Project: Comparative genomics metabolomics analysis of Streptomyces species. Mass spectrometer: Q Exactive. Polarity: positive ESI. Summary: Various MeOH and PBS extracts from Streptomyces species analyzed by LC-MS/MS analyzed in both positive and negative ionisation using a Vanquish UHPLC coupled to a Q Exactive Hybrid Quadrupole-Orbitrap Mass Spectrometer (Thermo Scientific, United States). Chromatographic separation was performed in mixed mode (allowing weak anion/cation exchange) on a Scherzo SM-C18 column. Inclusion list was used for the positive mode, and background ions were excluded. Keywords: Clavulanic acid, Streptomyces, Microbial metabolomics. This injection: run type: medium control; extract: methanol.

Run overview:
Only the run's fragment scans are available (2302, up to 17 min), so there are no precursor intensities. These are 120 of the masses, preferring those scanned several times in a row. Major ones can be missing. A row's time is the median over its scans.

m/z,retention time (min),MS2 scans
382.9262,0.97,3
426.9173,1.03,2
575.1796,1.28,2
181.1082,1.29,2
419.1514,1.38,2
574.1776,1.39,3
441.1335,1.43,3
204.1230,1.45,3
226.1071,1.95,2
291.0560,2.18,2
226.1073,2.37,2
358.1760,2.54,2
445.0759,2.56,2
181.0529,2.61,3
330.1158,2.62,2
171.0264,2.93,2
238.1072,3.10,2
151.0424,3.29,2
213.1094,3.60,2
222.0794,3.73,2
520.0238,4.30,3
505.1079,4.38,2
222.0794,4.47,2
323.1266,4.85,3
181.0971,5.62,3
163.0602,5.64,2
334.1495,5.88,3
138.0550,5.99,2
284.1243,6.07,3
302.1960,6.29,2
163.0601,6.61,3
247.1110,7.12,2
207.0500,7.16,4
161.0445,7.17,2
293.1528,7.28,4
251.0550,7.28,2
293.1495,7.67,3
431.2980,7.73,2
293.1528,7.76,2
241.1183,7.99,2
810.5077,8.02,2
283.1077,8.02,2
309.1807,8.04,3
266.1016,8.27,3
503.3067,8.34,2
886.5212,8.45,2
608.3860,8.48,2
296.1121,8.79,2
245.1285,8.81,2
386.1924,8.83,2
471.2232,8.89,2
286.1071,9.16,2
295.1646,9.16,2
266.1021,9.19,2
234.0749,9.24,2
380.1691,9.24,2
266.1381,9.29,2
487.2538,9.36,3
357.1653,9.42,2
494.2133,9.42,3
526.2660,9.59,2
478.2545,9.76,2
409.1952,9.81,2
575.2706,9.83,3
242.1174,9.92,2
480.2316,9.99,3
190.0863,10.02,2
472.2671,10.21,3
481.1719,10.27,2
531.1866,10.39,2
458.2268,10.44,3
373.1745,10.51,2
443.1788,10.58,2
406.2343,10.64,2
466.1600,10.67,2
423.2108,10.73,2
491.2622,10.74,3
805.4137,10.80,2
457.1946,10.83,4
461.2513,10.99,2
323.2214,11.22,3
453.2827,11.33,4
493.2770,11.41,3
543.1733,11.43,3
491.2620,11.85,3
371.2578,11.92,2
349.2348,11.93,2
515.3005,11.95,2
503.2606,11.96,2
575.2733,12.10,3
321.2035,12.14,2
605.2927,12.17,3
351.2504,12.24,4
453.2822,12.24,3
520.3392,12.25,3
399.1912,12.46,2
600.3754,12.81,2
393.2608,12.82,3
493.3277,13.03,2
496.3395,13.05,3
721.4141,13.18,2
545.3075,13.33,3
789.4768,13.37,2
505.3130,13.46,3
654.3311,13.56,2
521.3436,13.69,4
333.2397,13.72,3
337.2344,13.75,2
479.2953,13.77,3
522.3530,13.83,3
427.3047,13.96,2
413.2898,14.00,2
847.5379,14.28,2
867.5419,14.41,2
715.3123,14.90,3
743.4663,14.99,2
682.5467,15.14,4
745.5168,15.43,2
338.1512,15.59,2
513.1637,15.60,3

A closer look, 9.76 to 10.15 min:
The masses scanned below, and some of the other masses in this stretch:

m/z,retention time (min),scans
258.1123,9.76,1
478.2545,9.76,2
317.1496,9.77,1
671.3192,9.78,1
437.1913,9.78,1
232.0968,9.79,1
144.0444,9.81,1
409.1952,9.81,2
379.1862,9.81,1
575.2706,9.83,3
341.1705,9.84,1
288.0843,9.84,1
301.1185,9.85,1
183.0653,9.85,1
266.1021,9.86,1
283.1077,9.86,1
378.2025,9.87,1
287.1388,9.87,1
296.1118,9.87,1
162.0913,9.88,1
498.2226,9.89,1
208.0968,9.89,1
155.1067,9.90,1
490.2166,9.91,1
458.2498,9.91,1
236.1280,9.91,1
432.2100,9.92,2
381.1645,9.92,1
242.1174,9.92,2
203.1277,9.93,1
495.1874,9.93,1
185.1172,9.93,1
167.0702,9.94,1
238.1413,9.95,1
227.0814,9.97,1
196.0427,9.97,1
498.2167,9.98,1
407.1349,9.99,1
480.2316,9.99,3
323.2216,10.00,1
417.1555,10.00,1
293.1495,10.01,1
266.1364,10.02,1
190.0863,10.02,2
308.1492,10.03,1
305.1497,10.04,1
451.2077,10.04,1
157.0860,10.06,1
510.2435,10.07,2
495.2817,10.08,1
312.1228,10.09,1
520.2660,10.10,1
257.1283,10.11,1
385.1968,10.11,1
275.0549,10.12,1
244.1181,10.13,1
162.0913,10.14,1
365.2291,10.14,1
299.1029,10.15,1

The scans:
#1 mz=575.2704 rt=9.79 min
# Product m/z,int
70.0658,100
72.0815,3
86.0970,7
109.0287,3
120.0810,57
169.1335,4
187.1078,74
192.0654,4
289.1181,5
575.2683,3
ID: Fragments with one fitting formula: 120.0810 C8H10N+, 86.0970 C5H12N+. Possible markers: 120.0810 (phenylalanine immonium). Formula: undetermined. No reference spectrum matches.

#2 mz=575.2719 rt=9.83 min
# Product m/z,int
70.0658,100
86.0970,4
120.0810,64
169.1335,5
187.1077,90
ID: Fragments with one fitting formula: 169.1335 C9H17N2O+, 120.0810 C8H10N+. Possible markers: 120.0810 (phenylalanine immonium). Formula: undetermined. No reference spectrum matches.

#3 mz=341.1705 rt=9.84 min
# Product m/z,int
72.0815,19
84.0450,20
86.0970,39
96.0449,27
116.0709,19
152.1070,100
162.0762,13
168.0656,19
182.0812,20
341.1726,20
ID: Likely formula C16H24N2O6 ([M+H]+, ion C16H25N2O6+). (p = 0.92).
Fragment ions: 72.0815 C4H10N+ | 84.0450 C4H6NO+ | 86.0970 C5H12N+ | 96.0449 C5H6NO+ | 116.0709 C5H10NO2+ | 152.1070 C9H14NO+ (C7H11NO5 lost) | 162.0762 C6H12NO4+ (C10H13NO2 lost) | 168.0656 C8H10NO3+ (C8H15NO3 lost) | 182.0812 C9H12NO3+ (C7H13NO3 lost) | 341.1726 precursor
Possible structures for C16H24N2O6 [M+H]+ (probability): Miridesap, O=C(O)C1CCCN1C(=O)CCCCC(=O)N1CCCC1C(=O)O 0.16 | none of these 0.84

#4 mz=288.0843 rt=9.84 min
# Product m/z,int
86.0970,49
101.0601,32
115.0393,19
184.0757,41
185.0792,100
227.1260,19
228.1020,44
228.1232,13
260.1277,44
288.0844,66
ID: Fragments with one fitting formula: 115.0393 C5H7O3+, 101.0601 C5H9O2+, 86.0970 C5H12N+. Formula: undetermined. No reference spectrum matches.

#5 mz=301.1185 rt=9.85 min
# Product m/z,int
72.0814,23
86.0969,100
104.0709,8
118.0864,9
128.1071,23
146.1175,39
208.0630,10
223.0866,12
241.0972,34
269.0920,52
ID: Likely formula C16H16N2O4 ([M+H]+, ion C16H17N2O4+).

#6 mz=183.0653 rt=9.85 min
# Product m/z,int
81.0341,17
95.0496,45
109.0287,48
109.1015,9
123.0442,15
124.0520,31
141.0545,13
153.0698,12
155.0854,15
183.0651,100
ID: Likely formula C9H10O4 ([M+H]+, ion C9H11O4+). (p = 0.82).
Fragment ions: 81.0341 C5H5O+ (C4H6O3 lost) | 95.0496 C6H7O+ (C3H4O3 lost) | 109.0287 C6H5O2+ (C3H6O2 lost) | 123.0442 C7H7O2+ (C2H4O2 lost) | 124.0520 C7H8O2+• | 141.0545 C7H9O3+ (C2H2O lost) | 183.0651 precursor

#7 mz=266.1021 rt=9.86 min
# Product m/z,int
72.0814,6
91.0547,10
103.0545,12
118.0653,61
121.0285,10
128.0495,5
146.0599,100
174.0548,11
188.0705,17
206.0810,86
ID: Likely formula C13H15NO5 ([M+H]+, ion C13H16NO5+). (p = 0.95).
Fragment ions: 72.0814 C4H10N+ (C9H6O5 lost) | 91.0547 C7H7+ (C6H9NO5 lost) | 103.0545 C8H7+ (C5H9NO5 lost) | 118.0653 C8H8N+ (C5H8O5 lost) | 121.0285 C7H5O2+ (C6H11NO3 lost) | 128.0495 C9H6N+ (C4H10O5 lost) | 146.0599 C9H8NO+ (C4H8O4 lost) | 174.0548 C10H8NO2+ (C3H8O3 lost) | 188.0705 C11H10NO2+ (C2H6O3 lost) | 206.0810 C11H12NO3+ (C2H4O2 lost)
Possible structures for C13H15NO5 [M+H]+ (probability): COC(=O)C(=O)NC(Cc1ccccc1)C(=O)OC 0.33 | none of these 0.67

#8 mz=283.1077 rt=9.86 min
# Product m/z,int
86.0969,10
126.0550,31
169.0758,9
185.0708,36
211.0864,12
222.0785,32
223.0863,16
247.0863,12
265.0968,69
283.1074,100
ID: Likely formula C16H14N2O3 ([M+H]+, ion C16H15N2O3+). (p = 0.84).
Fragment ions: 126.0550 C6H8NO2+ (C10H7NO lost) | 169.0758 C11H9N2+ (C5H6O3 lost) | 185.0708 C11H9N2O+ (C5H6O2 lost) | 211.0864 C13H11N2O+ (C3H4O2 lost) | 222.0785 C14H10N2O+• | 223.0863 C14H11N2O+ (C2H4O2 lost) | 247.0863 C16H11N2O+ (2 H2O lost) | 265.0968 C16H13N2O2+ (H2O lost) | 283.1074 precursor
Possible structures (probability): O=C(CO)CCC(=O)c1nccc2c1[nH]c1ccccc12 as [M+H]+ (in silico) 0.13 | 3,4,5-trihydroxy-1-(9H-pyrido[3,4-b]indol-1-yl)pentan-1-one, O=C(CC(O)C(O)CO)c1nccc2c1[nH]c1ccccc12 as [M+H-H2O]+ 0.07 | OCC(O)C1C=C(O)c2nccc3c4ccccc4n1c23 as [M+H]+ (in silico) 0.03 | none of these 0.77

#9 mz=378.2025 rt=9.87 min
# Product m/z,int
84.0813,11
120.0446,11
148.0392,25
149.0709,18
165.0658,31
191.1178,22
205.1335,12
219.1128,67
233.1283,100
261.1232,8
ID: Likely formula C19H27N3O5 ([M+H]+, ion C19H28N3O5+). (p = 0.82).
Fragment ions: 84.0813 C5H10N+ | 120.0446 C7H6NO+ | 148.0392 C8H6NO2+ | 149.0709 C8H9N2O+ | 165.0658 C8H9N2O2+ | 191.1178 C11H15N2O+ (C8H13NO4 lost) | 205.1335 C12H17N2O+ (C7H11NO4 lost) | 219.1128 C12H15N2O2+ (C7H13NO3 lost) | 233.1283 C13H17N2O2+ (C6H11NO3 lost) | 261.1232 C14H17N2O3+ (C5H11NO2 lost)

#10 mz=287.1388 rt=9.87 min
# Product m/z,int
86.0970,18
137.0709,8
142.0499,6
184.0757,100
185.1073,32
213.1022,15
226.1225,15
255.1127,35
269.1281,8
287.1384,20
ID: C16H19N2O3+ fits the precursor's mass; [M+H]+ of C16H18N2O3. Structure not assigned.
Fragment ions: 86.0970 C5H12N+ | 137.0709 C7H9N2O+ (C9H10O2 lost) | 142.0499 C6H8NO3+ (C10H11N lost) | 184.0757 C12H10NO+ (C4H9NO2 lost) | 185.1073 C12H13N2+ (C4H6O3 lost) | 213.1022 C13H13N2O+ (C3H6O2 lost) | 226.1225 C15H16NO+ (CH3NO2 lost) | 255.1127 C15H15N2O2+ (CH4O lost) | 269.1281 C16H17N2O2+ (H2O lost) | 287.1384 precursor

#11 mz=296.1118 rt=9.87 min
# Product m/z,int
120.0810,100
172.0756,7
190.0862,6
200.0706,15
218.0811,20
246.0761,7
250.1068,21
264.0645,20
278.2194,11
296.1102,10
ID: Mass differences fit CH2O2 to 250.1068, C6H8O6 to 120.0810. Fragments with one fitting formula: 172.0756 C11H10NO+, 120.0810 C8H10N+. Possible markers: 120.0810 (phenylalanine immonium). Formula: undetermined. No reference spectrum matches. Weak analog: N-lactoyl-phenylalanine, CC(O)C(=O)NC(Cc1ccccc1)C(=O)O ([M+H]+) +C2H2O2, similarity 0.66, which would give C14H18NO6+.

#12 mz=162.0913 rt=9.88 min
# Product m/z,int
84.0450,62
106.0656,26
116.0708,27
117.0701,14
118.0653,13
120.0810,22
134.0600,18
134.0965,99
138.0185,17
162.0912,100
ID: Composition C10H12NO+; not identified further. (p = 0.99).
Fragment ions: 84.0450 C4H6NO+ (C6H6 lost) | 106.0656 C7H8N+ (C3H4O lost) | 117.0701 C9H9+ (CH3NO lost) | 118.0653 C8H8N+ (C2H4O lost) | 120.0810 C8H10N+ (C2H2O lost) | 134.0600 C8H8NO+ (C2H4 lost) | 134.0965 C9H12N+ (CO lost) | 162.0912 precursor

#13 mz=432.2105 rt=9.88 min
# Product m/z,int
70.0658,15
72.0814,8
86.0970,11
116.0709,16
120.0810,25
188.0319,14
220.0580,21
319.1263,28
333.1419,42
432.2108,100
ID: Likely formula C20H31N3O6 ([M+Na]+, ion C20H31N3NaO6+). (p = 0.77).
Fragment ions: 70.0658 C4H8N+ | 72.0814 C4H10N+ | 86.0970 C5H12N+ | 116.0709 C5H10NO2+ | 120.0810 C8H10N+ | 188.0319 C8H7NNaO3+ | 220.0580 C9H11NNaO4+ | 319.1263 C14H20N2NaO5+ (C6H11NO lost) | 333.1419 C15H22N2NaO5+ (C5H9NO lost) | 432.2108 precursor

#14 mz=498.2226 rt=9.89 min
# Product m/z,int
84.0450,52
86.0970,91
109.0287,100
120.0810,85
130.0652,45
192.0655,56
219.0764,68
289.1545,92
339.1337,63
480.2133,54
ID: Mass differences fit H2O to 480.2133. Fragments with one fitting formula: 130.0652 C9H8N+, 120.0810 C8H10N+, 109.0287 C6H5O2+, 86.0970 C5H12N+, 84.0450 C4H6NO+. Possible markers: 130.0652 (indole methylene), 120.0810 (phenylalanine immonium), 86.0970 (leucine or isoleucine immonium). Formula candidates: C26H32N3O7+, score 0.32. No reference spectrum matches.

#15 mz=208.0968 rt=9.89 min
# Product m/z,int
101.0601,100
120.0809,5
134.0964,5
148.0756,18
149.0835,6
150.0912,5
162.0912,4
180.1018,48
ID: Composition C11H14NO3+; not identified further. (p = 0.99).
Fragment ions: 101.0601 C5H9O2+ (C6H5NO lost) | 120.0809 C8H10N+ (C3H4O3 lost) | 134.0964 C9H12N+ (C2H2O3 lost) | 148.0756 C9H10NO+ (C2H4O2 lost) | 150.0912 C9H12NO+ (C2H2O2 lost) | 162.0912 C10H12NO+ (CH2O2 lost) | 180.1018 C10H14NO2+ (CO lost)

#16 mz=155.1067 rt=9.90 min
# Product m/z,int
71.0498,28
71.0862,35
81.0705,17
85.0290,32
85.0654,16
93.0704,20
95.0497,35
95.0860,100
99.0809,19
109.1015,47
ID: Likely formula C9H14O2 ([M+H]+, ion C9H15O2+). (p = 0.90).
Fragment ions: 71.0498 C4H7O+ (C5H8O lost) | 71.0862 C5H11+ (C4H4O2 lost) | 81.0705 C6H9+ (C3H6O2 lost) | 85.0290 C4H5O2+ (C5H10 lost) | 85.0654 C5H9O+ (C4H6O lost) | 93.0704 C7H9+ (C2H6O2 lost) | 95.0497 C6H7O+ (C3H8O lost) | 95.0860 C7H11+ (C2H4O2 lost) | 99.0809 C6H11O+ (C3H4O lost) | 109.1015 C8H13+ (CH2O2 lost)
Possible structures for C9H14O2 [M+H]+ (probability): 5-pent-1-enyloxolan-2-one, CCCC=CC1CCC(=O)O1 0.07 | 5-(3-methylbut-1-enyl)oxolan-2-one, CC(C)C=CC1CCC(=O)O1 0.04 | none of these 0.89

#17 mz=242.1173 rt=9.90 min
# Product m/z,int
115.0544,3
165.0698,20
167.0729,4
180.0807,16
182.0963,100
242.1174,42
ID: Composition C15H16NO2+; not identified further. (p = 1.00).
Fragment ions: 165.0698 C13H9+ (C2H7NO2 lost) | 180.0807 C13H10N+ (C2H6O2 lost) | 182.0963 C13H12N+ (C2H4O2 lost) | 242.1174 precursor

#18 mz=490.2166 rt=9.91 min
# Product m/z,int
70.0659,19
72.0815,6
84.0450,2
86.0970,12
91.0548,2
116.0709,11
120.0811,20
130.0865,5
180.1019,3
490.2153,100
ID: Fragments with one fitting formula: 130.0865 C6H12NO2+, 120.0811 C8H10N+, 116.0709 C5H10NO2+, 91.0548 C7H7+, 86.0970 C5H12N+, 84.0450 C4H6NO+. Possible markers: 120.0811 (phenylalanine immonium), 86.0970 (leucine or isoleucine immonium). Formula: undetermined. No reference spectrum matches.

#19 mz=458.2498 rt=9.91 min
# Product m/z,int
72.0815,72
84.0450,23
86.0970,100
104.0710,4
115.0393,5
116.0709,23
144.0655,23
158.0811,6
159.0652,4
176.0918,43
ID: Fragments with one fitting formula: 158.0811 C7H12NO3+, 144.0655 C6H10NO3+, 116.0709 C5H10NO2+, 115.0393 C5H7O3+, 86.0970 C5H12N+, 84.0450 C4H6NO+. Possible markers: 86.0970 (leucine or isoleucine immonium), 84.0450 (glutamate or glutamine fragment). Formula: undetermined. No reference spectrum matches.

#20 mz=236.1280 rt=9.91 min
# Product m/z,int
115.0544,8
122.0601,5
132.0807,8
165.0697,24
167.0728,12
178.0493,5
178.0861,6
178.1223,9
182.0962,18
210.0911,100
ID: Composition C13H18NO3+; not identified further. A better scan would help confirm this. Much of the strong signal is not assigned to this ion.

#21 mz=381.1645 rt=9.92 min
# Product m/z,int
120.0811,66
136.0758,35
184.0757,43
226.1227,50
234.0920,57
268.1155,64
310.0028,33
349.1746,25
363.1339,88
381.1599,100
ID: Fragments with one fitting formula: 136.0758 C8H10NO+, 120.0811 C8H10N+. Possible markers: 136.0758 (tyrosine immonium), 120.0811 (phenylalanine immonium). Formula: undetermined. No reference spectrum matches.

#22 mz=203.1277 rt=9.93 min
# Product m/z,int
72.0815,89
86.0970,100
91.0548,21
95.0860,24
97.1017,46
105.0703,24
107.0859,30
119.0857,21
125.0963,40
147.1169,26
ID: Fragments with one fitting formula: 125.0963 C8H13O+, 97.1017 C7H13+, 95.0860 C7H11+, 86.0970 C5H12N+. Possible markers: 86.0970 (leucine or isoleucine immonium). Formula: undetermined. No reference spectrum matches.

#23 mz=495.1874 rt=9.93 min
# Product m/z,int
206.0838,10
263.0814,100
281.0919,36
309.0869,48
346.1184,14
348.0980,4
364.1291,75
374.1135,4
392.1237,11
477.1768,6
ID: Formula candidates: C25H27N4O7+, score 0.46. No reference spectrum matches.

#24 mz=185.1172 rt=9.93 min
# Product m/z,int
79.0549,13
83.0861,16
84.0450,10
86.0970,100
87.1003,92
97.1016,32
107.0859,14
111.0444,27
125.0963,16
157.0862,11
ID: Mass differences fit C2H4 to 157.0862, C2H4O2 to 125.0963. Fragments with one fitting formula: 157.0862 C8H13O3+, 125.0963 C8H13O+, 111.0444 C6H7O2+, 107.0859 C8H11+, 97.1016 C7H13+, 83.0861 C6H11+. Formula: undetermined. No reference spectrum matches.

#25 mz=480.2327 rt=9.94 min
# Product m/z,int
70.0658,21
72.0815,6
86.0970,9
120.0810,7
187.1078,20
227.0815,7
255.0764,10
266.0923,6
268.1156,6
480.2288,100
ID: Fragments with one fitting formula: 120.0810 C8H10N+, 86.0970 C5H12N+. Possible markers: 120.0810 (phenylalanine immonium), 86.0970 (leucine or isoleucine immonium). Formula: undetermined. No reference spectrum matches.

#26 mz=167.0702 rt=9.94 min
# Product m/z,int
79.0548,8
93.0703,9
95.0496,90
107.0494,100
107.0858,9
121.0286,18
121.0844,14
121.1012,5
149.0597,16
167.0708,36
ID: Composition C9H11O3+; not identified further. (p = 1.00).
Fragment ions: 79.0548 C6H7+ (C3H4O3 lost) | 93.0703 C7H9+ (C2H2O3 lost) | 95.0496 C6H7O+ (C3H4O2 lost) | 107.0494 C7H7O+ (C2H4O2 lost) | 121.0286 C7H5O2+ (C2H6O lost) | 149.0597 C9H9O2+ (H2O lost) | 167.0708 precursor

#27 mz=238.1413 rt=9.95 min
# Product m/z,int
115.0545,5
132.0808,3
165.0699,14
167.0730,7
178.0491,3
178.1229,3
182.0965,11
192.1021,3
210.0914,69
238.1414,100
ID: Formula: undetermined. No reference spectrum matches.

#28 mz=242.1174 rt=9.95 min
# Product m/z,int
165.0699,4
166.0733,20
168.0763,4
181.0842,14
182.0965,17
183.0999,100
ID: Composition C15H16NO2+; not identified further. A better scan would help confirm this. Much of the strong signal is not assigned to this ion.

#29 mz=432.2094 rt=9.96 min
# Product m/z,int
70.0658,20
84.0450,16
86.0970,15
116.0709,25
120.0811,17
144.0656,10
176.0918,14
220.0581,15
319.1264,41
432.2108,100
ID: Likely formula C20H31N3O6 ([M+Na]+, ion C20H31N3NaO6+). (p = 0.78).
Fragment ions: 70.0658 C4H8N+ | 84.0450 C4H6NO+ | 86.0970 C5H12N+ | 116.0709 C5H10NO2+ | 120.0811 C8H10N+ | 144.0656 C6H10NO3+ | 176.0918 C7H14NO4+ | 220.0581 C9H11NNaO4+ | 319.1264 C14H20N2NaO5+ (C6H11NO lost) | 432.2108 precursor

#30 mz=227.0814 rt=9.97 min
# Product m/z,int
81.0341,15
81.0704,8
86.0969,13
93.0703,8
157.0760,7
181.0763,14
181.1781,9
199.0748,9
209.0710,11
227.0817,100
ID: Likely formula C13H10N2O2 ([M+H]+, ion C13H11N2O2+).

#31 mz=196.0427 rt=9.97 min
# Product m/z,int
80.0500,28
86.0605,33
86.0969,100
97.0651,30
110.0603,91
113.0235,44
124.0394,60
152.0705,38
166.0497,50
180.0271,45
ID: Fragments with one fitting formula: 124.0394 C6H6NO2+, 110.0603 C6H8NO+, 97.0651 C6H9O+, 80.0500 C5H6N+. Formula: undetermined. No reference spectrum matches.

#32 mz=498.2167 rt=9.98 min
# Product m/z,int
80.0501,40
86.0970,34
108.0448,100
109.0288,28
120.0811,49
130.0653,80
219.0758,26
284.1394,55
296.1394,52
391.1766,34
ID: Fragments with one fitting formula: 130.0653 C9H8N+, 120.0811 C8H10N+, 109.0288 C6H5O2+, 108.0448 C6H6NO+, 86.0970 C5H12N+. Possible markers: 130.0653 (indole methylene), 120.0811 (phenylalanine immonium), 86.0970 (leucine or isoleucine immonium). Formula: undetermined. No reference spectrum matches.

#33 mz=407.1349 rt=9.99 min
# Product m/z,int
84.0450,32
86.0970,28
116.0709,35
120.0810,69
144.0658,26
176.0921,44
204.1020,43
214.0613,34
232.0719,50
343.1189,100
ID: Best ion formula, uncertain: C21H19N4O5+. (p = 0.85).
Fragment ions: 84.0450 C4H6NO+ | 116.0709 C5H10NO2+ | 120.0810 C8H10N+ | 144.0658 C6H10NO3+ | 204.1020 C12H14NO2+ | 214.0613 C11H8N3O2+ (C10H11NO3 lost) | 232.0719 C11H10N3O3+ (C10H9NO2 lost) | 343.1189 C20H15N4O2+ (CH2O2 + H2O lost)

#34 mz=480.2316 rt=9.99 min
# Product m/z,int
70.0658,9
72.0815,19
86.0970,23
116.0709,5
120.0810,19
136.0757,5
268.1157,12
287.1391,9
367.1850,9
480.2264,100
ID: Fragments with one fitting formula: 136.0757 C8H10NO+, 120.0810 C8H10N+, 116.0709 C5H10NO2+, 86.0970 C5H12N+. Possible markers: 136.0757 (tyrosine immonium), 120.0810 (phenylalanine immonium), 86.0970 (leucine or isoleucine immonium). Formula: undetermined. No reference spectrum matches.

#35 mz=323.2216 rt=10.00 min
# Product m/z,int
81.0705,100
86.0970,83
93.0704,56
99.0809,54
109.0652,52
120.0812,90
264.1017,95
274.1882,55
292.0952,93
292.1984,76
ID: Fragments with one fitting formula: 120.0812 C8H10N+, 109.0652 C7H9O+, 99.0809 C6H11O+, 93.0704 C7H9+, 86.0970 C5H12N+, 81.0705 C6H9+. Possible markers: 120.0812 (phenylalanine immonium), 86.0970 (leucine or isoleucine immonium). Formula: undetermined. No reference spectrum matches.

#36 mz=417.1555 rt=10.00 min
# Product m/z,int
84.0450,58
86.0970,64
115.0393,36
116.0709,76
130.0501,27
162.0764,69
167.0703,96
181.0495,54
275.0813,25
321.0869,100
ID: Formula candidates: C23H21N4O4+, score 0.60. Assuming C23H21N4O4+: peaks explained: 321.0869 C18H13N2O4+, 275.0813 C17H11N2O2+, 181.0495 C9H9O4+, 167.0703 C9H11O3+, 162.0764 C6H12NO4+, 130.0501 C5H8NO3+, 116.0709 C5H10NO2+, 115.0393 C5H7O3+, 86.0970 C5H12N+, 84.0450 C4H6NO+. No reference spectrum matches.

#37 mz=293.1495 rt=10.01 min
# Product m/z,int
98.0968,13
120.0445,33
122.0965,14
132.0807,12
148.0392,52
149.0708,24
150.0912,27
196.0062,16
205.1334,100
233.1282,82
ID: Best ion formula, uncertain: C15H21N2O4+. (p = 0.65).
Fragment ions: 98.0968 C6H12N+ (C9H9NO4 lost) | 120.0445 C7H6NO+ (C8H15NO3 lost) | 122.0965 C8H12N+ (C7H9NO4 lost) | 132.0807 C9H10N+ (C6H11NO4 lost) | 148.0392 C8H6NO2+ (C7H15NO2 lost) | 149.0708 C8H9N2O+ (C7H12O3 lost) | 150.0912 C9H12NO+ (C6H9NO3 lost) | 205.1334 C12H17N2O+ (C3H4O3 lost) | 233.1282 C13H17N2O2+ (C2H4O2 lost)

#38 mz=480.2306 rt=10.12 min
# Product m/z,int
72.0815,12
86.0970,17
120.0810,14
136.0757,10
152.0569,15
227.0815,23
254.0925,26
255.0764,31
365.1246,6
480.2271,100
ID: Fragments with one fitting formula: 136.0757 C8H10NO+, 120.0810 C8H10N+, 86.0970 C5H12N+. Possible markers: 136.0757 (tyrosine immonium), 120.0810 (phenylalanine immonium), 86.0970 (leucine or isoleucine immonium). Formula: undetermined. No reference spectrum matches.

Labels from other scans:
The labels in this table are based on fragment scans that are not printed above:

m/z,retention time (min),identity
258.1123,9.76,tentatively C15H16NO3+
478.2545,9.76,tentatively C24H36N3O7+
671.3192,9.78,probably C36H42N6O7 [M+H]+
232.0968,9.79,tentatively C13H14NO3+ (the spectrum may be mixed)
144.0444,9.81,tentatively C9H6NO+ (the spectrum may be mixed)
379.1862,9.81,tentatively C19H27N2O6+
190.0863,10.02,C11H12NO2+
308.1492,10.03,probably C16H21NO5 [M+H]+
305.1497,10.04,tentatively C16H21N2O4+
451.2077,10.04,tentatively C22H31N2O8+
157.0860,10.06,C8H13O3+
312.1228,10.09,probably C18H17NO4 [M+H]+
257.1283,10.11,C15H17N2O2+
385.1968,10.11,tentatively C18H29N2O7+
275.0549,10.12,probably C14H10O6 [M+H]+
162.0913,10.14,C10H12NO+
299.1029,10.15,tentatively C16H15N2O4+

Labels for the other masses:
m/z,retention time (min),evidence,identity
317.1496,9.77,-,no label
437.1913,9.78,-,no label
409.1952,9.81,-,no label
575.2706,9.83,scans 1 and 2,no label
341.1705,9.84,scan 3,probably C16H24N2O6 [M+H]+
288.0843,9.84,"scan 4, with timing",probably [M+Na]+ of the molecule that gives 266.1021 (C13H15NO5)
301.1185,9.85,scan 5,probably C16H16N2O4 [M+H]+
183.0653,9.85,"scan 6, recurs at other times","probably C9H10O4 [M+H]+ (perhaps background, or a peak's tail)"
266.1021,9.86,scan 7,probably C13H15NO5 [M+H]+
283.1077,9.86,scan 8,probably C16H14N2O3 [M+H]+
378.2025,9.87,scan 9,probably C19H27N3O5 [M+H]+
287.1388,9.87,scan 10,probably C16H18N2O3 [M+H]+
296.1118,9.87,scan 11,no label
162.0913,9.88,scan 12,C10H12NO+
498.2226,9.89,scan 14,no label
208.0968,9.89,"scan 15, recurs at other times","C11H14NO3+ (perhaps background, or a peak's tail)"
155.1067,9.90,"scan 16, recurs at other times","probably C9H14O2 [M+H]+ (perhaps background, or a peak's tail)"
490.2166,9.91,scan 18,no label
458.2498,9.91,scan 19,no label
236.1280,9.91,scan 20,probably C13H18NO3+ (the spectrum may be mixed)
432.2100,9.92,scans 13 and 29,probably C20H31N3O6 [M+Na]+
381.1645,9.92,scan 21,no label
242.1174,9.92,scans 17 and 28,C15H16NO2+
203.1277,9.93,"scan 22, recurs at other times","no label (perhaps background, or a peak's tail)"
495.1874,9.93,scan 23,no label
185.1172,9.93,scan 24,no label
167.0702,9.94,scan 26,C9H11O3+
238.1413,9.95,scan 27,no label
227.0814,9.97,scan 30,probably C13H10N2O2 [M+H]+
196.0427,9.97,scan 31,no label
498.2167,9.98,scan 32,no label
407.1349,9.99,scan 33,tentatively C21H19N4O5+
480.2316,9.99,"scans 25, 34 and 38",no label
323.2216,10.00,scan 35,no label
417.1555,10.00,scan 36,no label
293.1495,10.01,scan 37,tentatively C15H21N2O4+
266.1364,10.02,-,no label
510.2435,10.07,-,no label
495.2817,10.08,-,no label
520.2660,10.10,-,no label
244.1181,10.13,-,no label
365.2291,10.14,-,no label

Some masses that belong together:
- At 9.86 min, 2 masses probably come from one molecule, C13H15NO5: 266.1021 [M+H]+ and 288.0843 [M+Na]+.